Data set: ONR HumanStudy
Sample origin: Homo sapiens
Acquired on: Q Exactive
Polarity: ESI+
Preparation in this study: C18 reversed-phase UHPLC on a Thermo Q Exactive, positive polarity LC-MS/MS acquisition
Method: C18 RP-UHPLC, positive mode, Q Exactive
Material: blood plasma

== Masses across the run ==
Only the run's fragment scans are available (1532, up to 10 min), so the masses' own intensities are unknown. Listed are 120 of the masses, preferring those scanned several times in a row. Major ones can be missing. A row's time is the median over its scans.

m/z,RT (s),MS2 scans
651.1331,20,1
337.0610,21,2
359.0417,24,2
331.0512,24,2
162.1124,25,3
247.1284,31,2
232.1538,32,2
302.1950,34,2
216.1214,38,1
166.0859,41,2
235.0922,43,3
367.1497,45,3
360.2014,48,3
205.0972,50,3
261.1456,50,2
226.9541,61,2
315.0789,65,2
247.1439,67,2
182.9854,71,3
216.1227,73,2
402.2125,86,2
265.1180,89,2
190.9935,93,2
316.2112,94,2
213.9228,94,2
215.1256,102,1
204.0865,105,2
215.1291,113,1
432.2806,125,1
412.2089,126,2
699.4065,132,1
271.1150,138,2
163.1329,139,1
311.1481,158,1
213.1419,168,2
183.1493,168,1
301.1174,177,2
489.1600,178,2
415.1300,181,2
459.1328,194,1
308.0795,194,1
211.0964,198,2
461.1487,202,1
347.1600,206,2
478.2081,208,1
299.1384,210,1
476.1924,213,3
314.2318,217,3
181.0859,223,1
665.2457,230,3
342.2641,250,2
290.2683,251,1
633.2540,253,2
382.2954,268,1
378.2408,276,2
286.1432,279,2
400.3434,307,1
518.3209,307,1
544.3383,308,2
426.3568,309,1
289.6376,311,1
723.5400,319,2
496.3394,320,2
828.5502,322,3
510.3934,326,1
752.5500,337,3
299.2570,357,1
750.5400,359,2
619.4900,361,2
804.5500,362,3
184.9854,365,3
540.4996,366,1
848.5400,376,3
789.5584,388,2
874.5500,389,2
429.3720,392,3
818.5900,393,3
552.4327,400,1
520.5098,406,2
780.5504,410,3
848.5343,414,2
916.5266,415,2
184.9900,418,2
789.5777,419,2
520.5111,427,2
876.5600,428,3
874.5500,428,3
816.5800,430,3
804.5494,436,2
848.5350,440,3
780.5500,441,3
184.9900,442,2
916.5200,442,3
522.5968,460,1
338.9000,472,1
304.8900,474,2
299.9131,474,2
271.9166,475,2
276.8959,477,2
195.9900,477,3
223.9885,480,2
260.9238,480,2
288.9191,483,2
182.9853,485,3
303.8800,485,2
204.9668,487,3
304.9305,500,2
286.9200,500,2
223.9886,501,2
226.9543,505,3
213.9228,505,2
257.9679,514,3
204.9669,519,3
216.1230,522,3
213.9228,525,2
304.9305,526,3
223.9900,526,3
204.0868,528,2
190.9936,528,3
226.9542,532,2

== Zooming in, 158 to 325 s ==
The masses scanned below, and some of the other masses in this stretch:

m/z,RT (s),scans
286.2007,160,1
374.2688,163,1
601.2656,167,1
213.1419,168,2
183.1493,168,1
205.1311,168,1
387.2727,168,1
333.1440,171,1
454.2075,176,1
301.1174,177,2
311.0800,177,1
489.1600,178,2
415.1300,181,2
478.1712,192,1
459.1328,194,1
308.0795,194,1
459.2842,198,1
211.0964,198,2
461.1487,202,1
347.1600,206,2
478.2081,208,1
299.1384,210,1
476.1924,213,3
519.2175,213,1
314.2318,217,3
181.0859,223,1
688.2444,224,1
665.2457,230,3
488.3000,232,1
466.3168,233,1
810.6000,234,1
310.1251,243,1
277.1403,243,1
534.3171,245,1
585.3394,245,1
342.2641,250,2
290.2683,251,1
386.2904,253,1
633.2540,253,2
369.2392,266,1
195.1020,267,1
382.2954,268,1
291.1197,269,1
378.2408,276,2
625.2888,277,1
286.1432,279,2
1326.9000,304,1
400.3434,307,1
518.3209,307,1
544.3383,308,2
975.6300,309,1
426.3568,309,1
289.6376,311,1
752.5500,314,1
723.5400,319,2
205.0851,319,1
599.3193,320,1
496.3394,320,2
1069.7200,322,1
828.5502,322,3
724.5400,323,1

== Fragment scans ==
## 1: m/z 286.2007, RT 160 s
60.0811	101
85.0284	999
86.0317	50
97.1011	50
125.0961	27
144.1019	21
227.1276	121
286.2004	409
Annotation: Ion formula C15H28NO4+; adduct and structure open. Estimated probability 1.00.
Peaks:
  286.2004 C15H28NO4+ precursor
  227.1276 C12H19O4+ (loss of C3H9N)
  97.1011 C7H13+ (loss of C8H15NO4)
  85.0284 C4H5O2+
  60.0811 C3H10N+

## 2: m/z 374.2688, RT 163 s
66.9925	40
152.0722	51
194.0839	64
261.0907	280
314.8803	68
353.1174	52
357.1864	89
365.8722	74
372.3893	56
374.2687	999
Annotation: Ion formula probably C23H36NO3+.

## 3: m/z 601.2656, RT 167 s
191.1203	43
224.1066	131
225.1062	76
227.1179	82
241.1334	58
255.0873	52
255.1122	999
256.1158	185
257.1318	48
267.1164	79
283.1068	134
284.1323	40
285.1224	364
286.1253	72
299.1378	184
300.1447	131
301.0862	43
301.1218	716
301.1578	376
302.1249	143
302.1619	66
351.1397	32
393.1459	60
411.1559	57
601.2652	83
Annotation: Likely formula C33H36N4O7 ([M+H]+, ion C33H37N4O7+). Estimated probability 0.97. Likely class: Tetrapyrroles and derivatives.
Peaks:
  601.2652 C33H37N4O7+ precursor
  411.1559 C22H23N2O6+ (loss of C11H14N2O)
  301.1578 C22H21O+
  301.1218 C21H17O2+
  301.0862 C20H13O3+
  300.1447 C14H22NO6+
  299.1378 C17H19N2O3+
  285.1224 C16H17N2O3+
  283.1068 C16H15N2O3+
  267.1164 C21H15+
  257.1318 C20H17+
  255.1122 C15H15N2O2+
  241.1334 C15H17N2O+
  227.1179 C14H15N2O+
  224.1066 C15H14NO+

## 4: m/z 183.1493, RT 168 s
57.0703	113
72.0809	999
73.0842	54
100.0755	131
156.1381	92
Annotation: Ion formula C10H19N2O+; adduct and structure open. Estimated probability 1.00.
Peaks:
  156.1381 C9H18NO+ (loss of HCN)
  100.0755 C5H10NO+ (loss of C5H9N)
  72.0809 C4H10N+ (loss of C6H9NO)
  57.0703 C4H9+ (loss of C6H10N2O)

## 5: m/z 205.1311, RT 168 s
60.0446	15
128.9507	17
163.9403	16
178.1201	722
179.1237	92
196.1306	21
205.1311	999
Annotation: Ion formula C10H18N2NaO+; adduct and structure open. Estimated probability 0.94.
Peaks:
  205.1311 C10H18N2NaO+ precursor
  178.1201 C9H17NNaO+ (loss of HCN)

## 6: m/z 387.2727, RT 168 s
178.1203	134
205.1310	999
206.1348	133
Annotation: Ion formula C20H36N4NaO2+; adduct and structure open. Estimated probability 0.98.
Peaks:
  205.1310 C10H18N2NaO+ (loss of C10H18N2O)
  178.1203 C9H17NNaO+

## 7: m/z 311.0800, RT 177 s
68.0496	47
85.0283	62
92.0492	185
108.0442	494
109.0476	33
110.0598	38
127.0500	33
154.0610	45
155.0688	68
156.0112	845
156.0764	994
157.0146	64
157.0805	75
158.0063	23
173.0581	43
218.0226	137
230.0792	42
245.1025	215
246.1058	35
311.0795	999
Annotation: Putatively Sulfadimethoxine (C12H14N4O4S, [M+H]+): COc1cc(NS(=O)(=O)c2ccc(N)cc2)nc(OC)n1 Could also be Sulfadoxine (COc1ncnc(NS(=O)(=O)c2ccc(N)cc2)c1OC).
Peaks:
  311.0795 C12H15N4O4S+ precursor
  245.1025 C12H13N4O2+ (loss of H2O2S)
  218.0226 C6H8N3O4S+ (loss of C6H7N)
  156.0764 C6H10N3O2+ (loss of C6H5NO2S)
  156.0112 C6H6NO2S+ (loss of C6H9N3O2)
  154.0610 C6H8N3O2+ (loss of C6H7NO2S)
  127.0500 C5H7N2O2+ (loss of C7H8N2O2S)
  110.0598 C6H8NO+
  108.0442 C6H6NO+
  92.0492 C6H6N+

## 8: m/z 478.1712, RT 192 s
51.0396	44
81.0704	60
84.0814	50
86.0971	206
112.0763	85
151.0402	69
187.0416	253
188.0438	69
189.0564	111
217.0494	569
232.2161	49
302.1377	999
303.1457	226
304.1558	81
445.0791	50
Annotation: Losses from the precursor: C6H8O6 to 302.1377. By mass alone: 112.0763 C6H10NO+, 86.0971 C5H12N+, 84.0814 C5H10N+, 81.0704 C6H9+.

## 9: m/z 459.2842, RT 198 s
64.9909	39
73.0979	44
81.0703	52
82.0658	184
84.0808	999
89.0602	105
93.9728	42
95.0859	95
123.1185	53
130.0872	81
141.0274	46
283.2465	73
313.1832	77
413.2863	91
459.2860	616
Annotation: By mass alone: 95.0859 C7H11+, 89.0602 C4H9O2+, 84.0808 C5H10N+, 82.0658 C5H8N+, 81.0703 C6H9+.

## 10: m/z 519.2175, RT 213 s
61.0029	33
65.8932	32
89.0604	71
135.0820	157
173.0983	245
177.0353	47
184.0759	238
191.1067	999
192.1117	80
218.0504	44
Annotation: Ion formula probably C26H40KO6S+. Another ion of the same compound would help confirm this. Estimated probability 0.59.
Peaks:
  191.1067 C12H15O2+
  173.0983 C9H17OS+

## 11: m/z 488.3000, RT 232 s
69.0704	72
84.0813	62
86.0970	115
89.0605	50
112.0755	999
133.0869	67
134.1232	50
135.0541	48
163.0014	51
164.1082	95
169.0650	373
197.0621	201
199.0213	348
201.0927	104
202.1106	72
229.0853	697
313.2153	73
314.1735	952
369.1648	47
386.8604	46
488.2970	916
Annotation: [M+Na]+ of C26H43NO6; a weak lead is glycocholic acid, CC(CCC(=O)NCC(=O)O)C1CCC2C3C(O)CC4CC(O)CCC4(C)C3CC(O)C12C or something close to it. Estimated probability 0.64. Likely class: Steroids and steroid derivatives. This scan alone may not settle the call.
Peaks:
  488.2970 C26H43NNaO6+ precursor
  314.1735 C17H25NNaO3+ (loss of C9H18O3)
  229.0853 C14H13O3+
  199.0213 C6H8NaO6+
  169.0650 C12H9O+
  112.0755 C6H10NO+
  86.0970 C5H12N+
  84.0813 C5H10N+
  69.0704 C5H9+

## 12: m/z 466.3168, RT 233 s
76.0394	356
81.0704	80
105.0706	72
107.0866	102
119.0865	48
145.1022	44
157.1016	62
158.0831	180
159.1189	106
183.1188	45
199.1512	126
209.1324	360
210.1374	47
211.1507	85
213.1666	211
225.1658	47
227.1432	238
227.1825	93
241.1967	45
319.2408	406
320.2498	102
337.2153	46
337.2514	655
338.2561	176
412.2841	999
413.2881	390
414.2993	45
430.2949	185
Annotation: Elutes with scan 11, and together they fit one molecule, C26H43NO6, as [M+Na]+ there and [M+H]+ here. Level 2: glycocholic acid | C26H43NO6 | [M+H]+ | CC(CCC(=O)NCC(=O)O)C1CCC2C3C(O)CC4CC(O)CCC4(C)C3CC(O)C12C.
Peaks:
  430.2949 C26H40NO4+ (loss of 2 H2O)
  412.2841 C26H38NO3+ (loss of 3 H2O)
  337.2514 C24H33O+
  319.2408 C24H31+
  227.1432 C16H19O+
  209.1324 C16H17+
  157.1016 C12H13+
  105.0706 C8H9+
  81.0704 C6H9+
  76.0394 C2H6NO2+

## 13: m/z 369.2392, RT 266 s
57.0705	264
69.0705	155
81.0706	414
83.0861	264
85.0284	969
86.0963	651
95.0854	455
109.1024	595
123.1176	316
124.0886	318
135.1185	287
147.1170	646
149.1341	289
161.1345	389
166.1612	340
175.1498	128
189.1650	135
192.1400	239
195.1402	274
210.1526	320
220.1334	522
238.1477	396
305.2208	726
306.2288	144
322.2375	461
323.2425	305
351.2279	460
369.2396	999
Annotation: Formula candidates: C19H33N2O5+ 0.28. Losses from the precursor: H2O to 351.2279, C8H13NO5 to 166.1612. By mass alone: 147.1170 C11H15+, 123.1176 C9H15+, 95.0854 C7H11+, 86.0963 C5H12N+, 85.0284 C4H5O2+, 83.0861 C6H11+, 81.0706 C6H9+, 69.0705 C5H9+, 57.0705 C4H9+.

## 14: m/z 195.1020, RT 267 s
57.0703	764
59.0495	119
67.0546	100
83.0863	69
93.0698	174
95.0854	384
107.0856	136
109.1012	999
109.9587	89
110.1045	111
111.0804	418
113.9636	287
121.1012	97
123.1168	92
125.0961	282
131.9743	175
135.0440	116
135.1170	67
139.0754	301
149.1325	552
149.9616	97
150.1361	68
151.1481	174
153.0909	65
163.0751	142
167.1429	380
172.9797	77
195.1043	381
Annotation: Ion formula probably C11H15O3+. The call may need more than this one scan. Estimated probability 0.68.
Peaks:
  163.0751 C10H11O2+ (loss of CH4O)
  153.0909 C9H13O2+ (loss of C2H2O)
  139.0754 C8H11O2+ (loss of C3H4O)
  135.0440 C8H7O2+ (loss of C3H8O)
  125.0961 C8H13O+ (loss of C3H2O2)
  123.1168 C9H15+ (loss of C2O3)
  121.1012 C9H13+ (loss of C2H2O3)
  111.0804 C7H11O+ (loss of C4H4O2)
  109.1012 C8H13+ (loss of C3H2O3)
  107.0856 C8H11+ (loss of C3H4O3)
  95.0854 C7H11+ (loss of C4H4O3)
  93.0698 C7H9+ (loss of C4H6O3)
  83.0863 C6H11+ (loss of C5H4O3)
  67.0546 C5H7+ (loss of C6H8O3)
  59.0495 C3H7O+ (loss of C8H8O2)
  57.0703 C4H9+ (loss of C7H6O3)

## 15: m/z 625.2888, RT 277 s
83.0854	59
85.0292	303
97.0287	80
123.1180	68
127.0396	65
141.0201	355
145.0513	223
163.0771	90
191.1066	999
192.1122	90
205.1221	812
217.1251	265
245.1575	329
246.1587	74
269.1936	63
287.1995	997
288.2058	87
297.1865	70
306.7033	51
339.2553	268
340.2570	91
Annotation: By mass alone: 127.0396 C6H7O3+, 97.0287 C5H5O2+, 85.0292 C4H5O2+, 83.0854 C6H11+.

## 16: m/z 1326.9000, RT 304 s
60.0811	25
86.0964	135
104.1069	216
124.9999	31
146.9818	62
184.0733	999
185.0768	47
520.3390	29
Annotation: By mass alone: 104.1069 C5H14NO+, 86.0964 C5H12N+.

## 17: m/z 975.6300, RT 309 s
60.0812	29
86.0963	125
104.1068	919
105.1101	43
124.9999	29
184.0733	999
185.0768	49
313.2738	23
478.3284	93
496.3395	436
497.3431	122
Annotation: By mass alone: 104.1068 C5H14NO+, 86.0963 C5H12N+.

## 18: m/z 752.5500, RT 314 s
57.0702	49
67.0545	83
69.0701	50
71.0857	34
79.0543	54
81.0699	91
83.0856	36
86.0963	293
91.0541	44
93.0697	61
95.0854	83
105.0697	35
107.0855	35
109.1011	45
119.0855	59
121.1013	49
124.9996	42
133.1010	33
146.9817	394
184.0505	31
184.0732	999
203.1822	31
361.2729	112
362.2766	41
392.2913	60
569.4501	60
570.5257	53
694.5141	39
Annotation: By mass alone: 119.0855 C9H11+, 95.0854 C7H11+, 93.0697 C7H9+, 86.0963 C5H12N+, 81.0699 C6H9+, 79.0543 C6H7+, 69.0701 C5H9+, 67.0545 C5H7+.

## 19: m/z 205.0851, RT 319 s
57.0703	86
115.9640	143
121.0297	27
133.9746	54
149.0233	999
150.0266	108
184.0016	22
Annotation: Likely formula C12H12O3 ([M+H]+, ion C12H13O3+). This scan alone may not settle the call. Estimated probability 0.73.
Peaks:
  149.0233 C8H5O3+ (loss of C4H8)
  57.0703 C4H9+ (loss of C8H4O3)

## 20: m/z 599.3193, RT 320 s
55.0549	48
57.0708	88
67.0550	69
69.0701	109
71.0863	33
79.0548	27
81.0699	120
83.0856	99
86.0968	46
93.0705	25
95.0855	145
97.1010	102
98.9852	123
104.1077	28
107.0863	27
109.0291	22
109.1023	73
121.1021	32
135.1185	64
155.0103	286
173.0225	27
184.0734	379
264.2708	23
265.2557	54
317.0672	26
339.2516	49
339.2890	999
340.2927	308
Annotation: By mass alone: 97.1010 C7H13+, 95.0855 C7H11+, 83.0856 C6H11+, 81.0699 C6H9+, 69.0701 C5H9+, 67.0550 C5H7+, 57.0708 C4H9+.

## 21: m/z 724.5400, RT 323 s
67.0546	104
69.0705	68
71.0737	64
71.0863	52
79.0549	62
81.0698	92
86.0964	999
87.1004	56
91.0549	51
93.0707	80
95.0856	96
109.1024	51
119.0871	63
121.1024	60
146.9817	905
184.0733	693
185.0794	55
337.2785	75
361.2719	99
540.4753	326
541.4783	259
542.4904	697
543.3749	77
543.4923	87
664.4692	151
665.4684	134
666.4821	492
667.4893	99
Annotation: Losses from the precursor: C3H9N to 665.4684. By mass alone: 95.0856 C7H11+, 93.0707 C7H9+, 91.0549 C7H7+, 86.0964 C5H12N+, 81.0698 C6H9+, 79.0549 C6H7+, 71.0863 C5H11+, 69.0705 C5H9+, 67.0546 C5H7+.

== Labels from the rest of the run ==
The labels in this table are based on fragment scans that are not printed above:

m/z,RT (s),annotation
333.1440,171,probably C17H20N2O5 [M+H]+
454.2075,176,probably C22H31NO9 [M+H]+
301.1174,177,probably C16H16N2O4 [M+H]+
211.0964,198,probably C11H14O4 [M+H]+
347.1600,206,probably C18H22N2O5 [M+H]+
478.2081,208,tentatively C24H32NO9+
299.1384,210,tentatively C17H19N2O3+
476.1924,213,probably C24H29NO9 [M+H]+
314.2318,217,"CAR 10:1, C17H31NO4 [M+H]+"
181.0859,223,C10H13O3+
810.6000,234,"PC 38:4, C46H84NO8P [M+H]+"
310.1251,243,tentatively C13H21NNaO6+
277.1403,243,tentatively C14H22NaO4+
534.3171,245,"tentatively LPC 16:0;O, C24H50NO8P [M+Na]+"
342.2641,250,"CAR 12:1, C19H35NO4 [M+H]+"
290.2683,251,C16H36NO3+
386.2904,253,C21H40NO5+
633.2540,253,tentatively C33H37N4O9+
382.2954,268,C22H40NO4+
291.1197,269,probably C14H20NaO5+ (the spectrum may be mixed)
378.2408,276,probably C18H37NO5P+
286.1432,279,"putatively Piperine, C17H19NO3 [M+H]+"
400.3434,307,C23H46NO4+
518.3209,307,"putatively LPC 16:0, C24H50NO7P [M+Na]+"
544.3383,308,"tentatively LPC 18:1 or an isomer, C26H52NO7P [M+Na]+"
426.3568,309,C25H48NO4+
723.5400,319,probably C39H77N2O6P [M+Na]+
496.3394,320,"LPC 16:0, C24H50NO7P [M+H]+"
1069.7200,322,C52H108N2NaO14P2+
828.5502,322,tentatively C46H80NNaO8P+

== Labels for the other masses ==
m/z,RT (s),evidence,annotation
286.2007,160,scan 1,C15H28NO4+
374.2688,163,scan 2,tentatively C23H36NO3+
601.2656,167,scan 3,probably C33H36N4O7 [M+H]+
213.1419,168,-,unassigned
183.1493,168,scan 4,C10H19N2O+
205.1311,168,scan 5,C10H18N2NaO+
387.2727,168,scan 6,C20H36N4NaO2+
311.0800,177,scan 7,"putatively Sulfadimethoxine or an isomer, C12H14N4O4S [M+H]+, often an added standard"
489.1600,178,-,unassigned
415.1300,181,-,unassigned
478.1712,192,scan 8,unassigned
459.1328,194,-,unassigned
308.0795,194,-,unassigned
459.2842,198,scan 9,unassigned
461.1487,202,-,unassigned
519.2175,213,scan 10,tentatively C26H40KO6S+
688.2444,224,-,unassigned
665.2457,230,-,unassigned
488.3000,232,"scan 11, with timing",probably [M+Na]+ of the molecule that gives 466.3168 (putatively glycocholic acid)
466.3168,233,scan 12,"putatively glycocholic acid, C26H43NO6 [M+H]+"
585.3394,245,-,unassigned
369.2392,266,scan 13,unassigned
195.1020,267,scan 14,tentatively C11H15O3+
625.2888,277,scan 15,unassigned
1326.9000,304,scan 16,unassigned
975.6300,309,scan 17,unassigned
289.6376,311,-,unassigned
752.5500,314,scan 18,unassigned
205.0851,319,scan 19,probably C12H12O3 [M+H]+
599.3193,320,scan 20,unassigned
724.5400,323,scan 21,unassigned

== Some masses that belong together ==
- At 233 s, 2 masses probably come from one molecule, putatively glycocholic acid (C26H43NO6): 466.3168 [M+H]+ and 488.3000 [M+Na]+.